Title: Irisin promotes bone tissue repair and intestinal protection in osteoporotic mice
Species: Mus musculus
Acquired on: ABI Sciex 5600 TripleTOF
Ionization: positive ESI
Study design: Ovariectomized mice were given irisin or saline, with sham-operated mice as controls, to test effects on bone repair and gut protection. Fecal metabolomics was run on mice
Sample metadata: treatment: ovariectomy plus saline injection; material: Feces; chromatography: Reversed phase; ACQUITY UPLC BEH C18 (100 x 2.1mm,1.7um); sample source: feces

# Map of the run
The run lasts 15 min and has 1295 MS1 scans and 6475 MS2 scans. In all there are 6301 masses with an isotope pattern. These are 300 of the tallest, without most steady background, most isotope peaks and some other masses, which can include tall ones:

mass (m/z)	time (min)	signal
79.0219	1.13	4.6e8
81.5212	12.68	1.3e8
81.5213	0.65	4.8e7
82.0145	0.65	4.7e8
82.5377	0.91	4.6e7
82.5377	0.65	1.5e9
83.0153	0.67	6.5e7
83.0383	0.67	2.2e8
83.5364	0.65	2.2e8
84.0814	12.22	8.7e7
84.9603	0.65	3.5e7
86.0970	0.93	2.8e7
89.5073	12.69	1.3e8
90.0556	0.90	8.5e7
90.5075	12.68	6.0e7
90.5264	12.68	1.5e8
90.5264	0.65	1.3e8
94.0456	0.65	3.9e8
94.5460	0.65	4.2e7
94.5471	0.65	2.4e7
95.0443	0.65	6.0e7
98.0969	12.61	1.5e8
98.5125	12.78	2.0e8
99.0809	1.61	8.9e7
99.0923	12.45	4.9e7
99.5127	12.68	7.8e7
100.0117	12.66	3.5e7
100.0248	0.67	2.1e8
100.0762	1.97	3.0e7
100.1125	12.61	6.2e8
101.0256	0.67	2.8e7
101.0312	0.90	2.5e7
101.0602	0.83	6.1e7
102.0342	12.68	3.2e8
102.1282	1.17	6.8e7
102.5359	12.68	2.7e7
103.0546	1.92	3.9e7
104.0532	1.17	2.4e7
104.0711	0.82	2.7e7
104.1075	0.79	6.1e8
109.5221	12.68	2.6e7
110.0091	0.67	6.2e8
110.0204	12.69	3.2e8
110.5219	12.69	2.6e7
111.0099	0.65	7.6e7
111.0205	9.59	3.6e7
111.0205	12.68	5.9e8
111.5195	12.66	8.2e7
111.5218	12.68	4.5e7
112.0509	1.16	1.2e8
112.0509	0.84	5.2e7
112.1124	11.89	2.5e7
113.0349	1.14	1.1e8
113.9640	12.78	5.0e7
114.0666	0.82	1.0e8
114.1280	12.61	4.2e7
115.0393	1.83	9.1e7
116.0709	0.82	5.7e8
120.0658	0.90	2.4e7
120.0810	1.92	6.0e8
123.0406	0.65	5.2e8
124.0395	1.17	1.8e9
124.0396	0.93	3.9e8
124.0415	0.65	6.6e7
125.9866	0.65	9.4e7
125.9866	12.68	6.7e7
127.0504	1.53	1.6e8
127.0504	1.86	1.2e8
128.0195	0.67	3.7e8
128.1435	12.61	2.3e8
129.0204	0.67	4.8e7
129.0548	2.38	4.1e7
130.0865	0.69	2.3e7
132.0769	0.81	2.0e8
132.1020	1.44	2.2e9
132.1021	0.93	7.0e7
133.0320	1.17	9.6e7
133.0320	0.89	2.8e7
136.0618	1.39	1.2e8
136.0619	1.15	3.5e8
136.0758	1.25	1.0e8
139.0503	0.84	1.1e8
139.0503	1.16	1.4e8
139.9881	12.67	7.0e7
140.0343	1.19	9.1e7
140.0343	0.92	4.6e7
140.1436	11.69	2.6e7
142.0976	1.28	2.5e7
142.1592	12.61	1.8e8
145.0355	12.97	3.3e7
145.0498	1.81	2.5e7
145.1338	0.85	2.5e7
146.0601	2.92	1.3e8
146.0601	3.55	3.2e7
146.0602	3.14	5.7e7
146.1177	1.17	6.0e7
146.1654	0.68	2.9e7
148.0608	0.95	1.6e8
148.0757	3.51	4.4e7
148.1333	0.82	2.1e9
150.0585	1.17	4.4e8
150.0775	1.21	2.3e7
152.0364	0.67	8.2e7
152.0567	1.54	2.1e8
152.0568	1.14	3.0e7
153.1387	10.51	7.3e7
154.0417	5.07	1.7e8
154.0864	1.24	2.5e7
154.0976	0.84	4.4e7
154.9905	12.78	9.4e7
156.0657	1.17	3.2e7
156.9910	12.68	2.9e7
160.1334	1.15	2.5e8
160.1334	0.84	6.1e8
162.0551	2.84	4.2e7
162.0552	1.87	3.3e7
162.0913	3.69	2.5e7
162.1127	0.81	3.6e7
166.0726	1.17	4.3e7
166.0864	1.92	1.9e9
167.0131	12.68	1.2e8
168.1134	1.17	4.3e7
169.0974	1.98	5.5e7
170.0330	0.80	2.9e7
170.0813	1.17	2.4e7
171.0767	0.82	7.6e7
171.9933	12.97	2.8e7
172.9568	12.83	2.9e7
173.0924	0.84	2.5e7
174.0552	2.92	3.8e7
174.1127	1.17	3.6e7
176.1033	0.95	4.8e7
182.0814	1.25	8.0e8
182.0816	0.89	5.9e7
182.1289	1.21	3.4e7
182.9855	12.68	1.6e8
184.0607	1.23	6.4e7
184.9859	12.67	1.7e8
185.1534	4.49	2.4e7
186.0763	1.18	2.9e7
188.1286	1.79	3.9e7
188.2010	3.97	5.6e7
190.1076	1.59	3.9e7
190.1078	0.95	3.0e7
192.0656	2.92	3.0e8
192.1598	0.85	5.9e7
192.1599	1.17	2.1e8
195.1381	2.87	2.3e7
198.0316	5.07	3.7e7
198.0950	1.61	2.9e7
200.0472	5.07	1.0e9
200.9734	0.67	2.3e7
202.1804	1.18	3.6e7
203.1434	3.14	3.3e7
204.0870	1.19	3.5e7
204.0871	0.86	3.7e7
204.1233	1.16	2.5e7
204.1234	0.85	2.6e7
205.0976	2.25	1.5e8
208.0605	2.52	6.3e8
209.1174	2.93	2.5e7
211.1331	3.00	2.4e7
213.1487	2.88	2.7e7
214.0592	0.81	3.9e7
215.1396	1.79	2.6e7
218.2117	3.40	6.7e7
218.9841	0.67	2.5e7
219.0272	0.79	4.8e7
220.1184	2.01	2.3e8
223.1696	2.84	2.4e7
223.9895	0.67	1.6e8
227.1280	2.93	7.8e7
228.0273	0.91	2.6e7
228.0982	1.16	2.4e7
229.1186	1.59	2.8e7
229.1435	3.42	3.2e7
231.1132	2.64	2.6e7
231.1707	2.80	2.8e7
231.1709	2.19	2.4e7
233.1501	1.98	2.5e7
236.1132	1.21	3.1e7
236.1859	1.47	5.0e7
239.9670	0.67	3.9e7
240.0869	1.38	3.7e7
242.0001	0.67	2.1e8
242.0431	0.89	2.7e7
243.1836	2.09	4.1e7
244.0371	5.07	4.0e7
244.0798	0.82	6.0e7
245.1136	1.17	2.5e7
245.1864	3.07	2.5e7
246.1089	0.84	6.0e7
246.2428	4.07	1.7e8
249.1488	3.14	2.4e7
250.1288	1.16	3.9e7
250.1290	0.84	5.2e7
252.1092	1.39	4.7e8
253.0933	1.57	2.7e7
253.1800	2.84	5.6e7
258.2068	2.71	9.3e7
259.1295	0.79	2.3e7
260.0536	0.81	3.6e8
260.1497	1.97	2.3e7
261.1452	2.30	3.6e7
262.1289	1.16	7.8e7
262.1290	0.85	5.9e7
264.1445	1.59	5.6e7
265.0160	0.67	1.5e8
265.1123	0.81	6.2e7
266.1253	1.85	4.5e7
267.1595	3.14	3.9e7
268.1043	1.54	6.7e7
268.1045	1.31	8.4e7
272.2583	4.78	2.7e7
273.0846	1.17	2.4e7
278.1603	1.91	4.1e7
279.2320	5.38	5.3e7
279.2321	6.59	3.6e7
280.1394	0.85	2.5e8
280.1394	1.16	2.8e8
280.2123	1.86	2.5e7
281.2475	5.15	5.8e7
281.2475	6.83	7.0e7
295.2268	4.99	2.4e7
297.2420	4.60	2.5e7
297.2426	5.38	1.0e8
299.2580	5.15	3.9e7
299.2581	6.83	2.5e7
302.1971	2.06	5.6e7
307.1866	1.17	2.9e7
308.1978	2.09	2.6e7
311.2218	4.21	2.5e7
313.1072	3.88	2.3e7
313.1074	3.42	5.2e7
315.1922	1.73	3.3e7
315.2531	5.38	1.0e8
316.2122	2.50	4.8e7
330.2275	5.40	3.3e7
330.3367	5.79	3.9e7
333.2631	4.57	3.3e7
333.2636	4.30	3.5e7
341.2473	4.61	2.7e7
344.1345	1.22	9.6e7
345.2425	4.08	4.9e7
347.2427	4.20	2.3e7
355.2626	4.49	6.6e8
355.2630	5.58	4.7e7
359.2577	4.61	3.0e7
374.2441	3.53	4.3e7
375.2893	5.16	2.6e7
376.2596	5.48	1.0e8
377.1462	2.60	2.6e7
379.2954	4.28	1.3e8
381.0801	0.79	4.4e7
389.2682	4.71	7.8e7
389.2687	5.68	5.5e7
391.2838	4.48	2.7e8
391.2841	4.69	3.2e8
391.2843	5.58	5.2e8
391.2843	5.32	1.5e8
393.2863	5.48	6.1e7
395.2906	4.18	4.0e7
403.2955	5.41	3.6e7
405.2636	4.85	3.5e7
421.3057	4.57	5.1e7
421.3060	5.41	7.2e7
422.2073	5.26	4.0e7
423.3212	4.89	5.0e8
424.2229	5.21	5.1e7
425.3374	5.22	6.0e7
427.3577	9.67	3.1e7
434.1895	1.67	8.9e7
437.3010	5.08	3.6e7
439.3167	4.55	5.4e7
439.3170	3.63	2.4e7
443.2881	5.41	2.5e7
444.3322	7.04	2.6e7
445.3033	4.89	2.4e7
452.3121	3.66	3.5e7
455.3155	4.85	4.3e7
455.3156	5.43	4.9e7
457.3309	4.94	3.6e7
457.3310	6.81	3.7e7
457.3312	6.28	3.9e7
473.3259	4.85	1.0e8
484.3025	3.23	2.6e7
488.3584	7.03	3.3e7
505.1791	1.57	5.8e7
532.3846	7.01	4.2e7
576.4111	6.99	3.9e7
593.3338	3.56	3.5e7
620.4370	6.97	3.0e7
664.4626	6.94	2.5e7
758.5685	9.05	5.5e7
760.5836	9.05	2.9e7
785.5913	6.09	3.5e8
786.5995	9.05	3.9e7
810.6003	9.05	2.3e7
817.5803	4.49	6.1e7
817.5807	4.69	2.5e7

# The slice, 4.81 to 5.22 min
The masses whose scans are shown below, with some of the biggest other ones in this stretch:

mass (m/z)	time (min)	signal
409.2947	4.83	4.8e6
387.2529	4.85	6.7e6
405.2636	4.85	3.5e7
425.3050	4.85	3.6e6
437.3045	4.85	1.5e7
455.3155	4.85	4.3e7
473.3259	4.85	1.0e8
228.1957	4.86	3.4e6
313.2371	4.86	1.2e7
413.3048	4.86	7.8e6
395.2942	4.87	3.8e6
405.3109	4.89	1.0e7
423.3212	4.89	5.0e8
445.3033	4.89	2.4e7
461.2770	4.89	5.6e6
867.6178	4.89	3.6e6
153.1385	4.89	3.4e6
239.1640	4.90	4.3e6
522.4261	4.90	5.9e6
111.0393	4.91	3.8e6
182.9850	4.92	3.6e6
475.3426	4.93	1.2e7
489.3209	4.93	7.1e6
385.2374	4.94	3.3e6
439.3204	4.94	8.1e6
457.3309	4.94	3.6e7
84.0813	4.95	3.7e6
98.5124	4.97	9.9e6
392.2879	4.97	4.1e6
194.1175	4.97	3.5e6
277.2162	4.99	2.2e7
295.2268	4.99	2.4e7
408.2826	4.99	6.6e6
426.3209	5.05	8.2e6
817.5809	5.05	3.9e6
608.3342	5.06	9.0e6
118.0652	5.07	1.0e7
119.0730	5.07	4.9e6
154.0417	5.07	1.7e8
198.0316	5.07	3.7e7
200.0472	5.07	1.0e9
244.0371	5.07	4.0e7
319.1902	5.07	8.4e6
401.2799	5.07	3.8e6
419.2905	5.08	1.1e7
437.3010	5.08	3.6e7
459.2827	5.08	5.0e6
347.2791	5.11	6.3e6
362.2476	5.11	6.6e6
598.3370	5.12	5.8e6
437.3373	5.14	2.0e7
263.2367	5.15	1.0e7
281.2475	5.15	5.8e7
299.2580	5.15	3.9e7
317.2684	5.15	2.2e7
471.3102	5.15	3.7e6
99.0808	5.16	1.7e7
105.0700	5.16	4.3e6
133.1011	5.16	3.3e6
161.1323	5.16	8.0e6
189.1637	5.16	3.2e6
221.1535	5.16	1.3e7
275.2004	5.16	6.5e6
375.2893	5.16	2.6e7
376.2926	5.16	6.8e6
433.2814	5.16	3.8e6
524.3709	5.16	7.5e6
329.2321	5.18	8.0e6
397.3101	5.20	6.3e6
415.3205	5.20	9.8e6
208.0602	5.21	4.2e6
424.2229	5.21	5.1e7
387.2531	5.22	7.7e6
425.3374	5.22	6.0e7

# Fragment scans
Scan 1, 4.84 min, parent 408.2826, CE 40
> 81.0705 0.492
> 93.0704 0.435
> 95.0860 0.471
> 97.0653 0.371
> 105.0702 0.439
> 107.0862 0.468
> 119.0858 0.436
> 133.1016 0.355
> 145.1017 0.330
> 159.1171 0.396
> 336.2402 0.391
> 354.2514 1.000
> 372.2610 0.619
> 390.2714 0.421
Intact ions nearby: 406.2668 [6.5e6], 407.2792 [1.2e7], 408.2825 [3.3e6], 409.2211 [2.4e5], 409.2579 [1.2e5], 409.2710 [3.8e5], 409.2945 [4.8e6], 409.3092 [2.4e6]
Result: Neutral losses: 3 H2O to 354.2514. Small ions: 159.1171 C12H15+, 145.1017 C11H13+, 133.1016 C10H13+, 119.0858 C9H11+, 107.0862 C8H11+, 105.0702 C8H9+, 97.0653 C6H9O+, 95.0860 C7H11+, 93.0704 C7H9+, 81.0705 C6H9+. Formula: undetermined. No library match.

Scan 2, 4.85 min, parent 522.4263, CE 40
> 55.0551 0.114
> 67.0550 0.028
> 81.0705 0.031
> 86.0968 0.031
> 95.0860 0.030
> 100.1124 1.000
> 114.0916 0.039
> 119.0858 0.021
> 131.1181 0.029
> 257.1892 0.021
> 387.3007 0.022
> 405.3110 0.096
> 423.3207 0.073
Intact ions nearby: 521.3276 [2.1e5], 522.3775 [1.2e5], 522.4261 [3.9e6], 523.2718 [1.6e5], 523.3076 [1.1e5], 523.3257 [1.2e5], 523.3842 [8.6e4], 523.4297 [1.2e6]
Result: Small ions: 100.1124 C6H14N+, 55.0551 C4H7+. Ranked ion formulas (unconfirmed): C30H56N3O4+, score 0.38. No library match.

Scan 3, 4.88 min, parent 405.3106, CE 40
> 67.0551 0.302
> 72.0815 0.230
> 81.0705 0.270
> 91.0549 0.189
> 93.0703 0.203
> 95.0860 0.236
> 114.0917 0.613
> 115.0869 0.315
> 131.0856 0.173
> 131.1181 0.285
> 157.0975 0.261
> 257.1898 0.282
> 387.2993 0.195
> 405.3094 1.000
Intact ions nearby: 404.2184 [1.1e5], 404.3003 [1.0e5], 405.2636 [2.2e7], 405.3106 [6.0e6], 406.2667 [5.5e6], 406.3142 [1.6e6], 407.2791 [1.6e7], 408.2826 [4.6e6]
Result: Ranked ion formulas (unconfirmed): C24H41N2O3+, score 0.93. The first would be C24H40N2O3 as [M+H]+. Assuming C24H41N2O3+: peaks explained: 257.1898 C18H25O+, 157.0975 C7H13N2O2+, 131.1181 C6H15N2O+, 131.0856 C10H11+, 115.0869 C5H11N2O+, 114.0917 C6H12NO+, 95.0860 C7H11+, 93.0703 C7H9+, 91.0549 C7H7+, 81.0705 C6H9+, 72.0815 C4H10N+, 67.0551 C5H7+. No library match. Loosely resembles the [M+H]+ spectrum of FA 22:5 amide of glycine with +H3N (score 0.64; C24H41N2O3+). The spectrum may be mixed.

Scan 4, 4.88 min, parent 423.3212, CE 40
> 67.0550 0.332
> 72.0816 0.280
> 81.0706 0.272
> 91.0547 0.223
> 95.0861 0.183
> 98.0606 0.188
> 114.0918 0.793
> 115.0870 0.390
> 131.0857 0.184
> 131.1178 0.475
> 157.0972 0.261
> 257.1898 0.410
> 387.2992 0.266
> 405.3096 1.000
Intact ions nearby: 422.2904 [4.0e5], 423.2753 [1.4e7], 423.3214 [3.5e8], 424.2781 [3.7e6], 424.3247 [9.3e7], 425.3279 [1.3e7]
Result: Ion C24H43N2O4+, likely [M+H]+ of C24H42N2O4; structure open. A better scan would help confirm this. Estimated probability 0.82.
Fragment ions:
  m/z 67.0550 C5H7+
  m/z 72.0816 C4H10N+
  m/z 81.0706 C6H9+
  m/z 91.0547 C7H7+
  m/z 95.0861 C7H11+
  m/z 98.0606 C5H8NO+
  m/z 114.0918 C6H12NO+
  m/z 115.0870 C5H11N2O+
  m/z 131.0857 C10H11+
  m/z 131.1178 C6H15N2O+
  m/z 157.0972 C7H13N2O2+

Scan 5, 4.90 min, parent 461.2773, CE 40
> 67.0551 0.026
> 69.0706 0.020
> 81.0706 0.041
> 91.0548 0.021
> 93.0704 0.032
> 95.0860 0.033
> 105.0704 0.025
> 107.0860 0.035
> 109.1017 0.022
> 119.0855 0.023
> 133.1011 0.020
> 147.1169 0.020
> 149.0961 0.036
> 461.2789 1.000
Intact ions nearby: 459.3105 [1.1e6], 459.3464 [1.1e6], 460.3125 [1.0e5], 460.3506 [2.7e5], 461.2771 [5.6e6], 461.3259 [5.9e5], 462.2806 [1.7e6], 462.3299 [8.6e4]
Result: Elutes with scan 4, and together they fit one molecule, C24H42N2O4, as [M+H]+ there and [M+K]+ here. The ion is then C24H42KN2O4+.
Fragment ions:
  m/z 67.0551 C5H7+
  m/z 69.0706 C5H9+
  m/z 81.0706 C6H9+
  m/z 91.0548 C7H7+
  m/z 93.0704 C7H9+
  m/z 95.0860 C7H11+
  m/z 105.0704 C8H9+
  m/z 107.0860 C8H11+
  m/z 109.1017 C8H13+
  m/z 119.0855 C9H11+
  m/z 133.1011 C10H13+
  m/z 147.1169 C11H15+
  m/z 149.0961 C10H13O+
  m/z 461.2789 precursor

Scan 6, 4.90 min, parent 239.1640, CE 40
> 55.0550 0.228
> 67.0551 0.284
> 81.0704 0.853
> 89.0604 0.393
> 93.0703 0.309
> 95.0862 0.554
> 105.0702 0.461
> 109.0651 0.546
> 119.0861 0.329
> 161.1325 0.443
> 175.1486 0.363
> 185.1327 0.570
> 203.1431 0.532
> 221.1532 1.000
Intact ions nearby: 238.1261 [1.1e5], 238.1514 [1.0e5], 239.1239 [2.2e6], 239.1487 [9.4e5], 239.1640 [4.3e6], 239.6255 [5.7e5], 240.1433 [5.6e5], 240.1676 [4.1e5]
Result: Ion C14H23O3+, likely [M+H]+ of C14H22O3; structure open. Estimated probability 0.87.
Fragment ions:
  m/z 55.0550 C4H7+
  m/z 67.0551 C5H7+
  m/z 81.0704 C6H9+
  m/z 93.0703 C7H9+
  m/z 95.0862 C7H11+
  m/z 105.0702 C8H9+
  m/z 109.0651 C7H9O+
  m/z 119.0861 C9H11+
  m/z 161.1325 C12H17+ loss of C2H6O3
  m/z 175.1486 C13H19+ loss of CH2O2 + H2O
  m/z 185.1327 C14H17+ loss of 3 H2O
  m/z 203.1431 C14H19O+ loss of 2 H2O

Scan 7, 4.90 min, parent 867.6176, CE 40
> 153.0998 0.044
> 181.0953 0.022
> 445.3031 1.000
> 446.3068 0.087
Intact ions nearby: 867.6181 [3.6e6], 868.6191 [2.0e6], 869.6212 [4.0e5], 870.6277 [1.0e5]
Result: Elutes with scan 4, and the two masses fit one molecule, C24H42N2O4, as [M+H]+ there and [2M+Na]+ here. That would make the ion C48H84N4NaO8+.

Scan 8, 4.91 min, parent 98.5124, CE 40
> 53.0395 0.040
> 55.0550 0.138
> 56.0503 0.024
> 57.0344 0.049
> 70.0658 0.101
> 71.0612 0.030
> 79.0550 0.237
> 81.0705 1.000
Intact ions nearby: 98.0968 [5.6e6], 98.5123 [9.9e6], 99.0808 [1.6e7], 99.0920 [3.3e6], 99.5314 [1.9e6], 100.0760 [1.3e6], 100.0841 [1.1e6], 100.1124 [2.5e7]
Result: Formula: undetermined. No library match. The spectrum may be mixed.

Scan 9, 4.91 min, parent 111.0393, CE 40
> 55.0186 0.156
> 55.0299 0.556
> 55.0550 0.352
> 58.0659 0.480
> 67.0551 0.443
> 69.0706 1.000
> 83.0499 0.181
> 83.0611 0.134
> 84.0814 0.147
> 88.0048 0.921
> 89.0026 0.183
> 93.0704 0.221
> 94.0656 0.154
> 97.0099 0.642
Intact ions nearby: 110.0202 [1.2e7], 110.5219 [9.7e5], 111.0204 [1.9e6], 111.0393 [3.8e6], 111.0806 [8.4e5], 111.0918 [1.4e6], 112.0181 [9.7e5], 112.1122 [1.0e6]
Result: Formula: undetermined. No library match. The spectrum may be mixed.

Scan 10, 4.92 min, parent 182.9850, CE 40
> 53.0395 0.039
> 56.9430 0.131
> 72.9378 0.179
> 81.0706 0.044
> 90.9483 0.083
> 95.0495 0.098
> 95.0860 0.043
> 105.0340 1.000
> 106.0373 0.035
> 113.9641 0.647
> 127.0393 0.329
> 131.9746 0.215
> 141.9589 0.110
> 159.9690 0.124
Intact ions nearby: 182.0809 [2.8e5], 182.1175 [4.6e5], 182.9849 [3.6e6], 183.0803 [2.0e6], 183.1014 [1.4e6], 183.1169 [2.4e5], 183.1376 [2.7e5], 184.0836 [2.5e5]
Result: Reads as inorganic or metal-containing ion. Estimated probability 0.80. The spectrum may be mixed.

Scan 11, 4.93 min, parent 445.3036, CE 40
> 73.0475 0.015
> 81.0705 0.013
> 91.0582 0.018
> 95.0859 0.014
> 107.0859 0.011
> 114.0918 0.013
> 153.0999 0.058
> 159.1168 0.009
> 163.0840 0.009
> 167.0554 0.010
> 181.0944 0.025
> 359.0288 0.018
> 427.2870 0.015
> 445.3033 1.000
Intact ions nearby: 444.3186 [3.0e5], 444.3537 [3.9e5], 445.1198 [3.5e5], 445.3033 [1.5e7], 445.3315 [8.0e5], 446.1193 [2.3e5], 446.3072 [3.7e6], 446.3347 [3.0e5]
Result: Elutes with scan 4, and together they fit one molecule, C24H42N2O4, as [M+H]+ there and [M+Na]+ here. The ion is then C24H42N2NaO4+.
Fragment ions:
  m/z 81.0705 C6H9+
  m/z 95.0859 C7H11+
  m/z 107.0859 C8H11+
  m/z 114.0918 C6H12NO+
  m/z 153.0999 C6H14N2NaO+
  m/z 159.1168 C12H15+
  m/z 163.0840 C7H12N2NaO+
  m/z 445.3033 precursor

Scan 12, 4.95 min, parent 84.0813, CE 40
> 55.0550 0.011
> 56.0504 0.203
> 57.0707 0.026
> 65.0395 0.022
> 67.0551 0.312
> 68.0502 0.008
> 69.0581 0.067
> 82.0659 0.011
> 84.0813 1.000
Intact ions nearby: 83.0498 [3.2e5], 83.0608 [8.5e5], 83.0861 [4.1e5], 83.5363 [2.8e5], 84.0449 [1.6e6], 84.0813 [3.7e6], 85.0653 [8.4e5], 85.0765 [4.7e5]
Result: Ion C5H10N+, likely [M+H]+ of C5H9N; structure open. Estimated probability 0.83.
Fragment ions:
  m/z 56.0504 C3H6N+ loss of C2H4
  m/z 57.0707 C4H9+ loss of HCN
  m/z 67.0551 C5H7+ loss of NH3
  m/z 84.0813 precursor

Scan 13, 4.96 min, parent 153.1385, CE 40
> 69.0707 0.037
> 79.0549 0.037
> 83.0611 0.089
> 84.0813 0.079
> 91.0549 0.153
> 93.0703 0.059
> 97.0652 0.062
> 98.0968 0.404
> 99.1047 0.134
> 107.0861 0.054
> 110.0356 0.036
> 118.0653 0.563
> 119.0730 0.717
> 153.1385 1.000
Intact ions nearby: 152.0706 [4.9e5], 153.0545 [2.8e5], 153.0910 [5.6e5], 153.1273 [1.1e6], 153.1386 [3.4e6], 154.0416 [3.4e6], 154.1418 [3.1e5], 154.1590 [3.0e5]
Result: The ion is C9H17N2+. A better scan would help confirm this.

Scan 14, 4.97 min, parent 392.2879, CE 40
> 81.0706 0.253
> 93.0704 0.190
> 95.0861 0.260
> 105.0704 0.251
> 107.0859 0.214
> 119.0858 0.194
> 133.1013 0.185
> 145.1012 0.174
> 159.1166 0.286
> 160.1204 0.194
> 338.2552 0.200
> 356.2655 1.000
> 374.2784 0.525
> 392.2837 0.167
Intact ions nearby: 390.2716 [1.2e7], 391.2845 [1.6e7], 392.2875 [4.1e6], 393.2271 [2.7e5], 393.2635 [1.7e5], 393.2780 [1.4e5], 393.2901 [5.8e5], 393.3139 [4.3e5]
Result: Ion C24H39O4+, likely [M+H]+ of C24H38O4; structure open. Estimated probability 0.76. Class: Steroids and steroid derivatives. The selected precursor is its M+1 isotope peak.

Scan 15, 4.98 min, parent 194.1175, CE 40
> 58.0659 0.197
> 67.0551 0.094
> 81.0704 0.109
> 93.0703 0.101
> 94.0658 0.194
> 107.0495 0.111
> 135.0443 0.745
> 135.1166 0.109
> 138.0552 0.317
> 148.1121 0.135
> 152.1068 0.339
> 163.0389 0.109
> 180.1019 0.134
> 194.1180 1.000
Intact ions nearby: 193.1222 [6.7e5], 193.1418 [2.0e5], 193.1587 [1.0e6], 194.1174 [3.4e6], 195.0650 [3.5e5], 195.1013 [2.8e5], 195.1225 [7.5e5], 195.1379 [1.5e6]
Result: The ion is C11H16NO2+. Estimated probability 1.00.
Fragment ions:
  m/z 58.0659 C3H8N+
  m/z 67.0551 C5H7+
  m/z 81.0704 C6H9+
  m/z 93.0703 C7H9+
  m/z 94.0658 C6H8N+
  m/z 107.0495 C7H7O+ loss of C4H9NO
  m/z 135.0443 C8H7O2+ loss of C3H9N
  m/z 135.1166 C10H15+ loss of CHNO2
  m/z 138.0552 C7H8NO2+ loss of C4H8
  m/z 148.1121 C10H14N+ loss of CH2O2
  m/z 152.1068 C9H14NO+ loss of C2H2O
  m/z 180.1019 C10H14NO2+ loss of CH2
  m/z 194.1180 precursor

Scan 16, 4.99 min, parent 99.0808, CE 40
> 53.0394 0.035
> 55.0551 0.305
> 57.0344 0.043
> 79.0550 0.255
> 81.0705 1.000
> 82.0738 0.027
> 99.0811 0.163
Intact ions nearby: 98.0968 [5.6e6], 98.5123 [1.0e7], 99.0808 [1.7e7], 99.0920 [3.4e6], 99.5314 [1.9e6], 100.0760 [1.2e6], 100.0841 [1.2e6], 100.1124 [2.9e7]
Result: Ion C6H11O+, likely [M+H]+ of C6H10O; structure open. Estimated probability 0.79. The spectrum may be mixed.
Ranked candidates for C6H10O [M+H]+:
  0.18 Cyclohexanone, O=C1CCCCC1
  0.08 3-methylcyclopentanone, CC1CCC(=O)C1
  0.07 4-hexen-3-one, CC=CC(=O)CC
  0.67 none of these
Fragment ions:
  m/z 55.0551 C4H7+ loss of C2H4O
  m/z 57.0344 C3H5O+ loss of C3H6
  m/z 81.0705 C6H9+ loss of H2O
  m/z 99.0811 precursor

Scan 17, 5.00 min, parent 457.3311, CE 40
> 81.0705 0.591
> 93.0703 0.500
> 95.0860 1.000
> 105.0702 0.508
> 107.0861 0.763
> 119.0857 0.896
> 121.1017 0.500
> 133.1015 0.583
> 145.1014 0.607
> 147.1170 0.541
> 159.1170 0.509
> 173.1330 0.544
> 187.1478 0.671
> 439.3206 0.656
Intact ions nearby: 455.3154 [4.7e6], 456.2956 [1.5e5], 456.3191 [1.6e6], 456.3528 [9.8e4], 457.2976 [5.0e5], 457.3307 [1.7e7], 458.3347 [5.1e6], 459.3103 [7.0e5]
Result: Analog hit: Asiatic Acid | CC1CCC2(C(=O)O)CCC3(C)C(=CCC4C5(C)CC(O)C(O)C(C)(CO)C5CCC43C)C2C1C | [M+H-H2O]+ | delta -14.0157 | -CH2. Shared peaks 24, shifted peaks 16. Ion formula C29H45O4+.
Fragment ions:
  m/z 81.0705 C6H9+
  m/z 93.0703 C7H9+
  m/z 95.0860 C7H11+
  m/z 105.0702 C8H9+
  m/z 107.0861 C8H11+
  m/z 119.0857 C9H11+
  m/z 121.1017 C9H13+
  m/z 133.1015 C10H13+
  m/z 145.1014 C11H13+
  m/z 147.1170 C11H15+
  m/z 159.1170 C12H15+
  m/z 173.1330 C13H17+
  m/z 439.3206 C29H43O3+ loss of H2O

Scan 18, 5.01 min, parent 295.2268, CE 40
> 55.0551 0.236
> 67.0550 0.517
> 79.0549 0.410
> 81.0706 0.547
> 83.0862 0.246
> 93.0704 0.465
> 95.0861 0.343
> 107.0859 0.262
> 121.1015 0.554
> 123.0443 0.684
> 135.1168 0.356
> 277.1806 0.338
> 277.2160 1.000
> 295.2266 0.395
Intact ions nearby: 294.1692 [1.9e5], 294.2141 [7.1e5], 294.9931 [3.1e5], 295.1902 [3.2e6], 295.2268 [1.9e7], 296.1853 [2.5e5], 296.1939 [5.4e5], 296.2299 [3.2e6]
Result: The ion is C18H31O3+. Estimated probability 1.00.
Fragment ions:
  m/z 55.0551 C4H7+
  m/z 67.0550 C5H7+
  m/z 79.0549 C6H7+
  m/z 81.0706 C6H9+
  m/z 83.0862 C6H11+
  m/z 93.0704 C7H9+
  m/z 95.0861 C7H11+
  m/z 107.0859 C8H11+
  m/z 121.1015 C9H13+
  m/z 123.0443 C7H7O2+
  m/z 135.1168 C10H15+
  m/z 277.2160 C18H29O2+ loss of H2O
  m/z 295.2266 precursor

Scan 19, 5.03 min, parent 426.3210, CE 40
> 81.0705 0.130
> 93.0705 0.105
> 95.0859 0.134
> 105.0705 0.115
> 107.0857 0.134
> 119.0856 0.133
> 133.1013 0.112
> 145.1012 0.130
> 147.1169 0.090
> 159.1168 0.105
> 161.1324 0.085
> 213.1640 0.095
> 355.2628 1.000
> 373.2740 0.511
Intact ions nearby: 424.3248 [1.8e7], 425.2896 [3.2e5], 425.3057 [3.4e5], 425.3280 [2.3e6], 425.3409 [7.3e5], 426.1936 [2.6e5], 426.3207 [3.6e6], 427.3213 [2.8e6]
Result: [M+NH4]+, C24H40O5, CC(CCC(=O)O)C1CCC2C3C(O)CC4CC(O)CCC4(C)C3CC(O)C12C, cholic acid [level 2] No standard was run, so an isomer is possible.
Fragment ions:
  m/z 81.0705 C6H9+
  m/z 93.0705 C7H9+
  m/z 95.0859 C7H11+
  m/z 105.0705 C8H9+
  m/z 107.0857 C8H11+
  m/z 119.0856 C9H11+
  m/z 133.1013 C10H13+
  m/z 145.1012 C11H13+
  m/z 147.1169 C11H15+
  m/z 159.1168 C12H15+
  m/z 161.1324 C12H17+
  m/z 213.1640 C16H21+
  m/z 355.2628 C24H35O2+
  m/z 373.2740 C24H37O3+ loss of 2 H2O + NH3

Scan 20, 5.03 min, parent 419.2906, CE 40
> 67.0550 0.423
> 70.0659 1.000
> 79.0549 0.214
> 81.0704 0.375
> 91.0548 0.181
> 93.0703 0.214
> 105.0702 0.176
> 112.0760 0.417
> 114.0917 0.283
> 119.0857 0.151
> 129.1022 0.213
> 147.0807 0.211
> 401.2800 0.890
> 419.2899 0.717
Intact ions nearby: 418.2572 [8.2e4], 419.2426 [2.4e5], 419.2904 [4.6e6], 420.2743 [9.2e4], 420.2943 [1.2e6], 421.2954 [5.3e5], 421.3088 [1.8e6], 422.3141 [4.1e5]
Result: The ion is C24H39N2O4+. Estimated probability 0.97.
Fragment ions:
  m/z 67.0550 C5H7+
  m/z 70.0659 C4H8N+
  m/z 79.0549 C6H7+
  m/z 81.0704 C6H9+
  m/z 91.0548 C7H7+
  m/z 93.0703 C7H9+
  m/z 105.0702 C8H9+
  m/z 112.0760 C6H10NO+
  m/z 114.0917 C6H12NO+
  m/z 119.0857 C9H11+
  m/z 129.1022 C6H13N2O+
  m/z 147.0807 C10H11O+
  m/z 401.2800 C24H37N2O3+ loss of H2O
  m/z 419.2899 precursor

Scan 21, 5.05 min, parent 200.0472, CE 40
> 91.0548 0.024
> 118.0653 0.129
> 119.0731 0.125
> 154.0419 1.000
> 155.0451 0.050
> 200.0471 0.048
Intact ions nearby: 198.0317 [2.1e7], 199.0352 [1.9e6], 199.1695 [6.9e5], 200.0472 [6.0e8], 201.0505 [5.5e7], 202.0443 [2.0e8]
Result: Fenclonine, C9H10ClNO2, [M+H]+, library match (level 2). SMILES NC(Cc1ccc(Cl)cc1)C(=O)O A positional isomer or stereoisomer could give the same spectrum.
Fragment ions:
  m/z 118.0653 C8H8N+ loss of CH3ClO2
  m/z 119.0731 C8H9N+•
  m/z 154.0419 C8H9ClN+ loss of CH2O2
  m/z 200.0471 precursor

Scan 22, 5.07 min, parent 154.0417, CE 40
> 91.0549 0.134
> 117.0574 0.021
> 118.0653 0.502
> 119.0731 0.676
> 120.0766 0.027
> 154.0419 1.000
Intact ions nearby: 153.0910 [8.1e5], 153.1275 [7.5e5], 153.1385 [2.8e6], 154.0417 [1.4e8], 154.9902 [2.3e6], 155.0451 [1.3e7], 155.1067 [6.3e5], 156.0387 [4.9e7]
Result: Appears at about the same time as scan 21, which has this ion among its fragments, so it may be a piece broken off in the ion source. From this scan alone: The ion is C8H9ClN+. Possibly formed in the source. Estimated probability 0.99.
Fragment ions:
  m/z 91.0549 C7H7+ loss of CH2ClN
  m/z 118.0653 C8H8N+ loss of HCl
  m/z 119.0731 C8H9N+•
  m/z 154.0419 precursor

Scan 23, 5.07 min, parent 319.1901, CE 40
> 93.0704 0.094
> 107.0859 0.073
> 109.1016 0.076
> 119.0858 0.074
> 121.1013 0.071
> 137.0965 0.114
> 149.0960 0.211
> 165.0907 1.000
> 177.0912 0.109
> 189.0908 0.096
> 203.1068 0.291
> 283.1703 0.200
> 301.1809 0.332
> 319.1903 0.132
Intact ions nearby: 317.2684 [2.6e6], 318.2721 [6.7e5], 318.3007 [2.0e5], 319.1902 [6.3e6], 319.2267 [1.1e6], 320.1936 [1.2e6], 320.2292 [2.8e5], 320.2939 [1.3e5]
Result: Ion C19H27O4+, likely [M+H]+ of C19H26O4; structure open. Estimated probability 0.86.
Ranked candidates for C19H26O4 [M+H]+:
  0.12 Cc1c(C)c2c(c(C)c1O)C=CC(C)(CCCC(C)C(=O)O)O2 (in silico)
  0.88 none of these
Fragment ions:
  m/z 93.0704 C7H9+
  m/z 107.0859 C8H11+
  m/z 109.1016 C8H13+
  m/z 119.0858 C9H11+
  m/z 121.1013 C9H13+
  m/z 137.0965 C9H13O+
  m/z 149.0960 C10H13O+
  m/z 165.0907 C10H13O2+
  m/z 177.0912 C11H13O2+
  m/z 189.0908 C12H13O2+
  m/z 203.1068 C13H15O2+
  m/z 283.1703 C19H23O2+ loss of 2 H2O
  m/z 301.1809 C19H25O3+ loss of H2O
  m/z 319.1903 precursor

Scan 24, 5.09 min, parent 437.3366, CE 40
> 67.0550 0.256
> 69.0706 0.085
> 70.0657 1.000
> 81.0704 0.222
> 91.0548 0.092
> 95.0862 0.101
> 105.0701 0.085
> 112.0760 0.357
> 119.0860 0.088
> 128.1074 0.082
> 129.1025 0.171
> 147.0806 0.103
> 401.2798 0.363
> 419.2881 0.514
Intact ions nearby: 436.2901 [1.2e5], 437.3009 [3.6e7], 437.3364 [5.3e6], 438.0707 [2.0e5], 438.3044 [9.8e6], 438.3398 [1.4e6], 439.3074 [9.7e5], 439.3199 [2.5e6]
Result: Small ions: 119.0860 C9H11+, 105.0701 C8H9+, 95.0862 C7H11+, 91.0548 C7H7+, 81.0704 C6H9+, 70.0657 C4H8N+, 69.0706 C5H9+, 67.0550 C5H7+. Possible markers: 70.0657 (proline immonium). Formula: undetermined. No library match. The spectrum may be mixed.

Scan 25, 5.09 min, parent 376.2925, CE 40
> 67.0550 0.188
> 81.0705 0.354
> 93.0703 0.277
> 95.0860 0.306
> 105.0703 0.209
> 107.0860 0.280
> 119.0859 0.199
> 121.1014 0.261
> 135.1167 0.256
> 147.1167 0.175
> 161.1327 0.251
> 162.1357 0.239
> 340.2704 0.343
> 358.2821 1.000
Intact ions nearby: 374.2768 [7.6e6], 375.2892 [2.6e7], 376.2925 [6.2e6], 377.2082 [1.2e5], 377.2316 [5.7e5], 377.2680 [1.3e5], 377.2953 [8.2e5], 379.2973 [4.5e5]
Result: Formula C17H37N5O4 ([M+H]+), rings plus double bonds: 2. No structure assigned.
Fragment ions:
  m/z 67.0550 C5H7+
  m/z 81.0705 C6H9+
  m/z 93.0703 C7H9+
  m/z 95.0860 C7H11+
  m/z 105.0703 C8H9+
  m/z 107.0860 C8H11+
  m/z 119.0859 C9H11+
  m/z 121.1014 C9H13+
  m/z 135.1167 C10H15+
  m/z 147.1167 C11H15+
  m/z 161.1327 C12H17+
  m/z 162.1357 C5H16N5O+
  m/z 340.2704 C17H34N5O2+ loss of 2 H2O
  m/z 358.2821 C17H36N5O3+ loss of H2O

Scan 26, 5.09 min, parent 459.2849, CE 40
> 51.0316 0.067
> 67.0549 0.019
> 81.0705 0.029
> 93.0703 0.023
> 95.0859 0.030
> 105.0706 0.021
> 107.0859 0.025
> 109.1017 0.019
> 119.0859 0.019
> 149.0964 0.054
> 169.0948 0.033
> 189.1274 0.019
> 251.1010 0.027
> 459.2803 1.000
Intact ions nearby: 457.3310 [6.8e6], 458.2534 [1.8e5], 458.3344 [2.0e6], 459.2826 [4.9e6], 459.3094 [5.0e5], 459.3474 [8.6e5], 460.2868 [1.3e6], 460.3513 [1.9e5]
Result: Small ions: 119.0859 C9H11+, 109.1017 C8H13+, 107.0859 C8H11+, 105.0706 C8H9+, 95.0859 C7H11+, 93.0703 C7H9+, 81.0705 C6H9+, 67.0549 C5H7+. Formula: undetermined. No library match.

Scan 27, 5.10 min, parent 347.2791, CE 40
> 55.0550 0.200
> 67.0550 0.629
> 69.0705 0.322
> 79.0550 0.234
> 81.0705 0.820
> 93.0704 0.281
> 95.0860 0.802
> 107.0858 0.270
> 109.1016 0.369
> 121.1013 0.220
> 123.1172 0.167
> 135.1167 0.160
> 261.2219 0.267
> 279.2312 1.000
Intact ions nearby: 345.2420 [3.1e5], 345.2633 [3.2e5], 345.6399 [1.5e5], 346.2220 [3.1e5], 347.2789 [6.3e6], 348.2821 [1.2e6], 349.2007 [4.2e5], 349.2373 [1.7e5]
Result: Ion C19H39O5+, likely [M+H]+ of C19H38O5; structure open. Estimated probability 0.98. Class: Fatty Acyls.
Fragment ions:
  m/z 55.0550 C4H7+
  m/z 67.0550 C5H7+
  m/z 69.0705 C5H9+
  m/z 79.0550 C6H7+
  m/z 81.0705 C6H9+
  m/z 93.0704 C7H9+
  m/z 95.0860 C7H11+
  m/z 107.0858 C8H11+
  m/z 109.1016 C8H13+
  m/z 121.1013 C9H13+
  m/z 123.1172 C9H15+
  m/z 135.1167 C10H15+
  m/z 261.2219 C18H29O+

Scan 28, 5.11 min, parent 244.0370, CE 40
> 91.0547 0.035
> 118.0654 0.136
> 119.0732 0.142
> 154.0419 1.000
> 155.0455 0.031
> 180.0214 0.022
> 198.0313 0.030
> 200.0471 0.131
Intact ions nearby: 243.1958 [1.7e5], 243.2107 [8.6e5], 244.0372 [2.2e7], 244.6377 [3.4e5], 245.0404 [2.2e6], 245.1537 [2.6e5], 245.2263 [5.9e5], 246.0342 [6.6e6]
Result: Ion C10H11ClNO4+, likely [M+H]+ of C10H10ClNO4; structure open. Estimated probability 0.94. Class: Carboxylic acids and derivatives.
Ranked candidates for C10H10ClNO4 [M+H]+:
  0.14 2-(carboxyamino)-3-(4-chlorophenyl)propanoic acid, O=C(O)NC(Cc1ccc(Cl)cc1)C(=O)O
  0.05 O=C(O)NC(Cc1ccccc1Cl)C(=O)O (in silico)
  0.81 none of these
Fragment ions:
  m/z 118.0654 C8H8N+
  m/z 119.0732 C8H9N+•
  m/z 154.0419 C8H9ClN+ loss of C2H2O4
  m/z 200.0471 C9H11ClNO2+ loss of CO2

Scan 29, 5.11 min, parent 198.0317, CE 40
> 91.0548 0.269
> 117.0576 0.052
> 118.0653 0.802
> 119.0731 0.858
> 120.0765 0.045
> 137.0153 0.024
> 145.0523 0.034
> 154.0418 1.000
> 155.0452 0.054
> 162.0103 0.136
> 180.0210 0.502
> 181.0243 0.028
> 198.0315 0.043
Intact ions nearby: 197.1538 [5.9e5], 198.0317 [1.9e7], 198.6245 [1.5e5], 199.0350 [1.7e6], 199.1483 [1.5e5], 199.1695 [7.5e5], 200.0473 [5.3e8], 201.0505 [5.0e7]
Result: The ion is C9H9ClNO2+. Estimated probability 0.99.
Fragment ions:
  m/z 91.0548 C7H7+
  m/z 118.0653 C8H8N+ loss of CHClO2
  m/z 119.0731 C8H9N+•
  m/z 154.0418 C8H9ClN+ loss of CO2
  m/z 162.0103 C9H5ClN+ loss of 2 H2O
  m/z 180.0210 C9H7ClNO+ loss of H2O
  m/z 198.0315 precursor

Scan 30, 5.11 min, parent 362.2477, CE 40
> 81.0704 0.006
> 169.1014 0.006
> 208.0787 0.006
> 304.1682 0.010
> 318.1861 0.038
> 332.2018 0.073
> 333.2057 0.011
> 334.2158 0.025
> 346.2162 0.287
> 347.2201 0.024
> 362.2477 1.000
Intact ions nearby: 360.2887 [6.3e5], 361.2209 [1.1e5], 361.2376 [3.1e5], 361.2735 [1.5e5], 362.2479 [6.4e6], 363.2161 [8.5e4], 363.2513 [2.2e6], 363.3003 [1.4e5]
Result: Tentative composition C25H32NO+. Estimated probability 0.70.
Fragment ions:
  m/z 318.1861 C22H24NO+ loss of C3H8
  m/z 332.2018 C23H26NO+ loss of C2H6
  m/z 346.2162 C24H28NO+ loss of CH4
  m/z 362.2477 precursor

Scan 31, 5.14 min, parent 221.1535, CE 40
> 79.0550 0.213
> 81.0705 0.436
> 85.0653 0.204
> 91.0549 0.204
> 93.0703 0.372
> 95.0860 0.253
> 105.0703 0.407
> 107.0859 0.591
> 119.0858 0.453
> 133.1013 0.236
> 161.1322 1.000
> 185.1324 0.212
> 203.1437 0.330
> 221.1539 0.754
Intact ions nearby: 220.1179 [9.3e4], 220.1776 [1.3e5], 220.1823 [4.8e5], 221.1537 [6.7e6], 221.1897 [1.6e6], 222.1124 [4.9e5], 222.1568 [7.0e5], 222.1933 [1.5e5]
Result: The ion is C14H21O2+. Estimated probability 1.00.
Fragment ions:
  m/z 79.0550 C6H7+
  m/z 81.0705 C6H9+
  m/z 85.0653 C5H9O+
  m/z 91.0549 C7H7+
  m/z 93.0703 C7H9+
  m/z 95.0860 C7H11+
  m/z 105.0703 C8H9+
  m/z 107.0859 C8H11+
  m/z 119.0858 C9H11+
  m/z 133.1013 C10H13+ loss of C4H8O2
  m/z 161.1322 C12H17+ loss of C2H4O2
  m/z 185.1324 C14H17+ loss of 2 H2O
  m/z 203.1437 C14H19O+ loss of H2O
  m/z 221.1539 precursor

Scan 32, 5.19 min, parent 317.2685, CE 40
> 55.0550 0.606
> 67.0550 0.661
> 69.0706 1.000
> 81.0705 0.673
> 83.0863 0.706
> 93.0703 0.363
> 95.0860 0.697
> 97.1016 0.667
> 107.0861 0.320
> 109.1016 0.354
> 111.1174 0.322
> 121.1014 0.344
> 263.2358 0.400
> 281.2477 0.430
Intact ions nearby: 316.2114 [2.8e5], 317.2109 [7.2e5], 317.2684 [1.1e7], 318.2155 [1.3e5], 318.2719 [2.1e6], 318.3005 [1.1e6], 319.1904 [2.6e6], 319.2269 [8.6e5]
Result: [M+H]+ of C18H36O4; probably 9,10-Dihydroxystearic acid, CCCCCCCCC(O)C(O)CCCCCCCC(=O)O or a near isomer. Estimated probability 0.82.
Fragment ions:
  m/z 55.0550 C4H7+
  m/z 67.0550 C5H7+
  m/z 69.0706 C5H9+
  m/z 81.0705 C6H9+
  m/z 83.0863 C6H11+
  m/z 93.0703 C7H9+
  m/z 95.0860 C7H11+
  m/z 97.1016 C7H13+
  m/z 107.0861 C8H11+
  m/z 109.1016 C8H13+
  m/z 111.1174 C8H15+
  m/z 121.1014 C9H13+
  m/z 281.2477 C18H33O2+ loss of 2 H2O

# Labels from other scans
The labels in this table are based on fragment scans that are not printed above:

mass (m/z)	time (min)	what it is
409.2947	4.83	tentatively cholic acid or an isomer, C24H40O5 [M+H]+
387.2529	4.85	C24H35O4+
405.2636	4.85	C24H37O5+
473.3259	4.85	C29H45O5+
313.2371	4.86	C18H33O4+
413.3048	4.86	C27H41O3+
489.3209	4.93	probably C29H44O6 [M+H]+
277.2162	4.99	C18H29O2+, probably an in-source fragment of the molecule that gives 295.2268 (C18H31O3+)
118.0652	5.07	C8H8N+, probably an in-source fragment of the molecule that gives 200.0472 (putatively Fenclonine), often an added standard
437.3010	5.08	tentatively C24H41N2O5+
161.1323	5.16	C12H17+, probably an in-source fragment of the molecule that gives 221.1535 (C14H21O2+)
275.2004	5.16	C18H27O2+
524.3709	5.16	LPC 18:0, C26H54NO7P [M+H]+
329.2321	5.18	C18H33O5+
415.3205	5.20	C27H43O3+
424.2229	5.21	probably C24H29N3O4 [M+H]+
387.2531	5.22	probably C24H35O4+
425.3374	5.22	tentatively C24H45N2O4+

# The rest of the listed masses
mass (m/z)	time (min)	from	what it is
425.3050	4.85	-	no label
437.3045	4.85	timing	probably [M+H-2H2O]+ of the molecule that gives 473.3259 (C29H44O5)
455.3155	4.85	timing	probably [M+H-H2O]+ of the molecule that gives 473.3259 (C29H44O5)
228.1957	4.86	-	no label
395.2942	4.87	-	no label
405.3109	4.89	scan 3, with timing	probably [M+H-H2O]+ of the molecule that gives 423.3212 (C24H42N2O4)
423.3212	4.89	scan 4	probably C24H42N2O4 [M+H]+
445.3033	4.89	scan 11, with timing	probably [M+Na]+ of the molecule that gives 423.3212 (C24H42N2O4)
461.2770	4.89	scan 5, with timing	probably [M+K]+ of the molecule that gives 423.3212 (C24H42N2O4)
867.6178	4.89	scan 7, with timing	probably [2M+Na]+ of the molecule that gives 423.3212 (C24H42N2O4)
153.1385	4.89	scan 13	probably C9H17N2+
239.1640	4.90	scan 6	probably C14H22O3 [M+H]+
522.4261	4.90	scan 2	no label
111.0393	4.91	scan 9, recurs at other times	no label (perhaps background, or a peak's tail)
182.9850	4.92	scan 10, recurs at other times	probably an inorganic or metal-containing ion (perhaps background, or a peak's tail)
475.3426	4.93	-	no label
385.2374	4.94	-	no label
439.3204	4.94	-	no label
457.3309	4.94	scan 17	C29H45O4+
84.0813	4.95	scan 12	probably C5H9N [M+H]+
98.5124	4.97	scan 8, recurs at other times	no label (perhaps background, or a peak's tail)
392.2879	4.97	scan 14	perhaps an isotope peak of C24H39O4+
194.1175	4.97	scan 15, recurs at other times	C11H16NO2+ (perhaps background, or a peak's tail)
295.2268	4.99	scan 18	C18H31O3+
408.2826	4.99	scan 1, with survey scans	probably an isotope peak of 407.2791
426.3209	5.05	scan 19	putatively cholic acid, C24H40O5 [M+NH4]+
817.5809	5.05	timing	probably [2M+H]+ of the molecule that gives 426.3209 (putatively cholic acid)
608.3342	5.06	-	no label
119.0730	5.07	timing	probably an in-source fragment of the molecule that gives 200.0472 (putatively Fenclonine), often an added standard
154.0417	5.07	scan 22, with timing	C8H9ClN+, probably an in-source fragment of the molecule that gives 200.0472 (putatively Fenclonine), often an added standard
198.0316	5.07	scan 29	C9H9ClNO2+
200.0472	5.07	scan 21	putatively Fenclonine, C9H10ClNO2 [M+H]+, often an added standard
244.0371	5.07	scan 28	probably C10H10ClNO4 [M+H]+
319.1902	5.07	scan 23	probably C19H26O4 [M+H]+
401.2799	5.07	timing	probably [M+H-2H2O]+ of the molecule that gives 437.3010 (tentatively C24H40N2O5)
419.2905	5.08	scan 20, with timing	probably [M+H-H2O]+ of the molecule that gives 437.3010 (tentatively C24H40N2O5)
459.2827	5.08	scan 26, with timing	probably [M+Na]+ of the molecule that gives 437.3010 (tentatively C24H40N2O5)
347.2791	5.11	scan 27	probably C19H38O5 [M+H]+
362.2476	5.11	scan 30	tentatively C25H32NO+
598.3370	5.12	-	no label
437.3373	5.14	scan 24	no label
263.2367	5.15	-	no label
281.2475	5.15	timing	probably [M+H-2H2O]+ of the molecule that gives 317.2684 (likely 9,10-Dihydroxystearic acid or an isomer)
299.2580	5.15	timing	probably [M+H-H2O]+ of the molecule that gives 317.2684 (likely 9,10-Dihydroxystearic acid or an isomer)
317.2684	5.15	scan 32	likely 9,10-Dihydroxystearic acid or an isomer, C18H36O4 [M+H]+
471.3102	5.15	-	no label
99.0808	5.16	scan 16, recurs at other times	probably C6H10O [M+H]+ (the spectrum may be mixed) (perhaps background, or a peak's tail)
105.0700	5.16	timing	probably an in-source fragment of the molecule that gives 221.1535 (C14H21O2+)
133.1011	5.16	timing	probably an in-source fragment of the molecule that gives 221.1535 (C14H21O2+)
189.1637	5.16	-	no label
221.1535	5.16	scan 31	C14H21O2+
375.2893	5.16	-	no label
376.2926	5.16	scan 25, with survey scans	probably an isotope peak of 375.2893, and not the ion that its scan alone suggests
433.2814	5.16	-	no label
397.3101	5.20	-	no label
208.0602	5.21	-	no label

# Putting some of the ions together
- At 4.85 min, 3 masses probably come from one molecule, C29H44O5: 473.3259 [M+H]+, 455.3155 [M+H-H2O]+ and 437.3045 [M+H-2H2O]+.
- At 4.89 min, 5 masses probably come from one molecule, C24H42N2O4: 423.3212 [M+H]+, 445.3033 [M+Na]+, 461.2770 [M+K]+, 405.3109 [M+H-H2O]+ and 867.6178 [2M+Na]+.
- At 5.05 min, 2 masses probably come from one molecule, putatively cholic acid (C24H40O5): 426.3209 [M+NH4]+ and 817.5809 [2M+H]+.
- At 5.07 min, 4 masses probably come from one molecule, putatively Fenclonine (C9H10ClNO2), often an added standard: 200.0472 [M+H]+, 118.0652 fragment, 119.0730 fragment and 154.0417 fragment.
- At 5.08 min, 4 masses probably come from one molecule, C24H40N2O5: 437.3010 [M+H]+, 459.2827 [M+Na]+, 419.2905 [M+H-H2O]+ and 401.2799 [M+H-2H2O]+.
- At 5.15 min, 3 masses probably come from one molecule, likely 9,10-Dihydroxystearic acid or an isomer (C18H36O4): 317.2684 [M+H]+, 299.2580 [M+H-H2O]+ and 281.2475 [M+H-2H2O]+.